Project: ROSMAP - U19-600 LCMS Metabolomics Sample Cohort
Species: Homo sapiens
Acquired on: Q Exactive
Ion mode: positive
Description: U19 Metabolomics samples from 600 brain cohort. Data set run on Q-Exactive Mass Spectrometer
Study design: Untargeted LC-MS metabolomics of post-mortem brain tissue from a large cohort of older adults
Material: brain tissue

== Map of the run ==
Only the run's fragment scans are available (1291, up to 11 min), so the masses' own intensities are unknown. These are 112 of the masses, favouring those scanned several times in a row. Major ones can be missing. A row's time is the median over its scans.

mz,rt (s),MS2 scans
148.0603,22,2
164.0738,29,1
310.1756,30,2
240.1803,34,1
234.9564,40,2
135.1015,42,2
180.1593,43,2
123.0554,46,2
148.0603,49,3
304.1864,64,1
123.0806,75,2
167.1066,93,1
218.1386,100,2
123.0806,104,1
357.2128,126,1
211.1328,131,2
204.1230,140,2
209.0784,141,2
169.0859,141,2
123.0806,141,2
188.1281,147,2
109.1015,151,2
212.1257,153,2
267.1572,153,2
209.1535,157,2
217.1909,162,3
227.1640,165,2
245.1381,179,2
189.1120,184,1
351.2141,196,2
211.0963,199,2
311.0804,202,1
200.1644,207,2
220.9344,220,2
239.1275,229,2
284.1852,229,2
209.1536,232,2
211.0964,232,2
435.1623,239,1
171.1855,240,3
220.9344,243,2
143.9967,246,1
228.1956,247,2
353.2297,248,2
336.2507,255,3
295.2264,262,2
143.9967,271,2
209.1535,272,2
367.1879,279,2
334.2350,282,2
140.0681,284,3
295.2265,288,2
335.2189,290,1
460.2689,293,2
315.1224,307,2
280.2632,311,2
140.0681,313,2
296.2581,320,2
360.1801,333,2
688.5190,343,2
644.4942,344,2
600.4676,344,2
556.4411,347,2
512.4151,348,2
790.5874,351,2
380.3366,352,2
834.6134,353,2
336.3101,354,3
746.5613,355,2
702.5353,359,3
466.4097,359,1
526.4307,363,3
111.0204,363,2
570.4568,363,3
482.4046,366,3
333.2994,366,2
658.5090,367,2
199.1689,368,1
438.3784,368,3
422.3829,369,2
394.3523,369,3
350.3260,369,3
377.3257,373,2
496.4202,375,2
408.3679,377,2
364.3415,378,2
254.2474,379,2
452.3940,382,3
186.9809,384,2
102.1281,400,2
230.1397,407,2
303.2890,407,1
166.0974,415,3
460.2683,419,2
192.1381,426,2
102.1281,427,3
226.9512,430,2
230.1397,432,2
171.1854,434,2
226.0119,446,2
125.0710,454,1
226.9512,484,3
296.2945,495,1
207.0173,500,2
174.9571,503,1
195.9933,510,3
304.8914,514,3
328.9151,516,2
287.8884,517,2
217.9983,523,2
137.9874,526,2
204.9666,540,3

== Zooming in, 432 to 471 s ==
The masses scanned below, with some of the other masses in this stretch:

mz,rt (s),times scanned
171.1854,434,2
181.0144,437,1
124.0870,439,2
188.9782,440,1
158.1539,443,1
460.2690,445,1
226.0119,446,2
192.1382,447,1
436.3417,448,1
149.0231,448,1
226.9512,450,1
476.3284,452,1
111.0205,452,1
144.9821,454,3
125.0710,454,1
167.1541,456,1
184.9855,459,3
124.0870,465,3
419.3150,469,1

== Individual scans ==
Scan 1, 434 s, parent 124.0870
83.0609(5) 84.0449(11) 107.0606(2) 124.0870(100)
Precursor loses NH3 to 107.0606. Assigned product ions: 107.0606 C6H7N2+, 83.0609 C4H7N2+. Ion formula C6H10N3+; adduct and structure open.

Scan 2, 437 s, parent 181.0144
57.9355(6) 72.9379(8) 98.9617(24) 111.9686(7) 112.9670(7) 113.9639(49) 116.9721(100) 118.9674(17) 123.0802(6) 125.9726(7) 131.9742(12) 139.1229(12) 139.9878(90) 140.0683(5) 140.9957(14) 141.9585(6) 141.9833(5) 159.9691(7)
Reads as inorganic or metal-containing ion. Confidence 0.80.

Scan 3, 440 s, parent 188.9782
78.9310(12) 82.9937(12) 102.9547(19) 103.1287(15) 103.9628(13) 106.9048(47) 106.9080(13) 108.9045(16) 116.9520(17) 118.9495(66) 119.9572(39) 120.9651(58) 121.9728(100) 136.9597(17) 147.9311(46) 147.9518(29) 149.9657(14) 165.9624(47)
Reads as inorganic or metal-containing ion. Confidence 0.65.

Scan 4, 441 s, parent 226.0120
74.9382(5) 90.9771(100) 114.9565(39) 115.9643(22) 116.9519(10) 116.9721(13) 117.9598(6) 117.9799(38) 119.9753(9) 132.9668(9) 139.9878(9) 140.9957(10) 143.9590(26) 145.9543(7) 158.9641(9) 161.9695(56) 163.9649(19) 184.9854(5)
Reads as inorganic or metal-containing ion. Confidence 0.80.

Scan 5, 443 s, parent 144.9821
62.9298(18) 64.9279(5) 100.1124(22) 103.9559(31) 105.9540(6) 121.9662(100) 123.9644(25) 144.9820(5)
Reads as inorganic or metal-containing ion. Confidence 0.80.

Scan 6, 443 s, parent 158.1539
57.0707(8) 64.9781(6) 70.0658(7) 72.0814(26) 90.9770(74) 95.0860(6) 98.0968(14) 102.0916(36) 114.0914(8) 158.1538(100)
Precursor loses C4H8 to 102.0916. Fragments: 102.0916 C5H12NO+, 98.0968 C6H12N+, 72.0814 C4H10N+. Likely formula C9H19NO ([M+H]+, ion C9H20NO+). Confidence 0.82.

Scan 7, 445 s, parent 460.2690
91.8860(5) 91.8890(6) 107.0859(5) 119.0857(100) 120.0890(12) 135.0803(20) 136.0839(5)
Best ion formula, uncertain: C26H38NO6+. This scan alone may not settle the call. Confidence 0.70.

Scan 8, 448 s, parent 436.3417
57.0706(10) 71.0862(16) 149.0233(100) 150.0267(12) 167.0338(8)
Fragments: 149.0233 C8H5O3+, 71.0862 C5H11+, 57.0706 C4H9+. Likely formula C26H42O4 ([M+NH4]+, ion C26H46NO4+). Confidence 0.91. Class: Benzene and substituted derivatives.
Structure candidates for C26H42O4 [M+NH4]+, most likely first:
Dinonyl phthalate, CCCCCCCCCOC(=O)c1ccccc1C(=O)OCCCCCCCCC: 11%
Octyl decyl phthalate, CCCCCCCCCCOC(=O)c1ccccc1C(=O)OCCCCCCCC: 5%
1-O-heptyl 2-O-undecyl benzene-1,2-dicarboxylate, CCCCCCCCCCCOC(=O)c1ccccc1C(=O)OCCCCCCC: 4%
bis(2-ethylheptyl) benzene-1,2-dicarboxylate, CCCCCC(CC)COC(=O)c1ccccc1C(=O)OCC(CC)CCCCC: 3%
not listed: 77%

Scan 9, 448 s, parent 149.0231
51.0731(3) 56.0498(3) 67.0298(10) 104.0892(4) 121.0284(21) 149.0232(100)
Precursor loses CO to 121.0284. Ion formula C8H5O3+; adduct and structure open. Possibly formed in the source.

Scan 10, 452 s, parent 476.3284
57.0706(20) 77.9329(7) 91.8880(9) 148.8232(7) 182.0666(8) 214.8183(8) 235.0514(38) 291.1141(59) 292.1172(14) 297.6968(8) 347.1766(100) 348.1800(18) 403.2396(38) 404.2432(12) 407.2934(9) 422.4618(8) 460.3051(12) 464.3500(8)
Fragments: 291.1141 C16H20O3P+, 235.0514 C12H12O3P+. Best ion formula, uncertain: C28H47NO3P+.

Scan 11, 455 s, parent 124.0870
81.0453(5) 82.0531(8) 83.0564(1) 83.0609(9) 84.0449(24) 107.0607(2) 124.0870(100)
Peaks explained: 107.0607 C6H7N2+, 83.0609 C4H7N2+, 81.0453 C4H5N2+. Ion formula C6H10N3+; adduct and structure open.

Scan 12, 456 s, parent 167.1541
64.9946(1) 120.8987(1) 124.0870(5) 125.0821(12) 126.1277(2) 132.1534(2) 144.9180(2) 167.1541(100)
Best ion formula, uncertain: C10H19N2+. This scan alone may not settle the call.

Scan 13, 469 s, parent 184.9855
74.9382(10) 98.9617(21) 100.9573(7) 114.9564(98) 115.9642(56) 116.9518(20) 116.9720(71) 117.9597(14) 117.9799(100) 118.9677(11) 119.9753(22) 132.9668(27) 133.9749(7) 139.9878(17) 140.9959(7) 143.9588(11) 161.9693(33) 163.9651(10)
Reads as inorganic or metal-containing ion. Confidence 0.80.

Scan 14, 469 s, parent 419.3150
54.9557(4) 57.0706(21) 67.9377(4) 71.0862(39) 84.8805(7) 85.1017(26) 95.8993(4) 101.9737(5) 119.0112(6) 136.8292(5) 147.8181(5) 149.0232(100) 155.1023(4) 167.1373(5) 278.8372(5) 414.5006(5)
Tentatively Diisononyl phthalate, CC(C)CCCCCCOC(=O)c1ccccc1C(=O)OCCCCCCC(C)C or a related isomer (C26H42O4, [M+H]+). Confidence 0.51. Class: Benzene and substituted derivatives. This scan alone may not settle the call.

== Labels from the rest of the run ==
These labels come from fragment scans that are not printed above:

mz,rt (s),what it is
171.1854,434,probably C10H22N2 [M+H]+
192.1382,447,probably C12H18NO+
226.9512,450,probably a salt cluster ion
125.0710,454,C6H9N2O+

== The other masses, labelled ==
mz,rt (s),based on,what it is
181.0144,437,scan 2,probably an inorganic or metal-containing ion
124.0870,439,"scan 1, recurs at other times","probably C6H10N3+ (perhaps background, or a peak's tail)"
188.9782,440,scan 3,probably an inorganic or metal-containing ion
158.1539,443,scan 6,probably C9H19NO [M+H]+
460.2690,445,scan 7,tentatively C26H38NO6+
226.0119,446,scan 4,probably an inorganic or metal-containing ion
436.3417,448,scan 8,probably C26H42O4 [M+NH4]+
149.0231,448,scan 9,probably C8H5O3+
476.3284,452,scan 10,tentatively C28H47NO3P+
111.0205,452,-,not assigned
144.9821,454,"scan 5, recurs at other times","probably an inorganic or metal-containing ion (perhaps background, or a peak's tail)"
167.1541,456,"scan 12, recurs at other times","tentatively C10H19N2+ (perhaps background, or a peak's tail)"
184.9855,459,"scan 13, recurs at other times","probably an inorganic or metal-containing ion (perhaps background, or a peak's tail)"
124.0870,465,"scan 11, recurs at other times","probably C6H10N3+ (perhaps background, or a peak's tail)"
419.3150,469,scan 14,"tentatively Diisononyl phthalate or an isomer, C26H42O4 [M+H]+, usually a lab contaminant"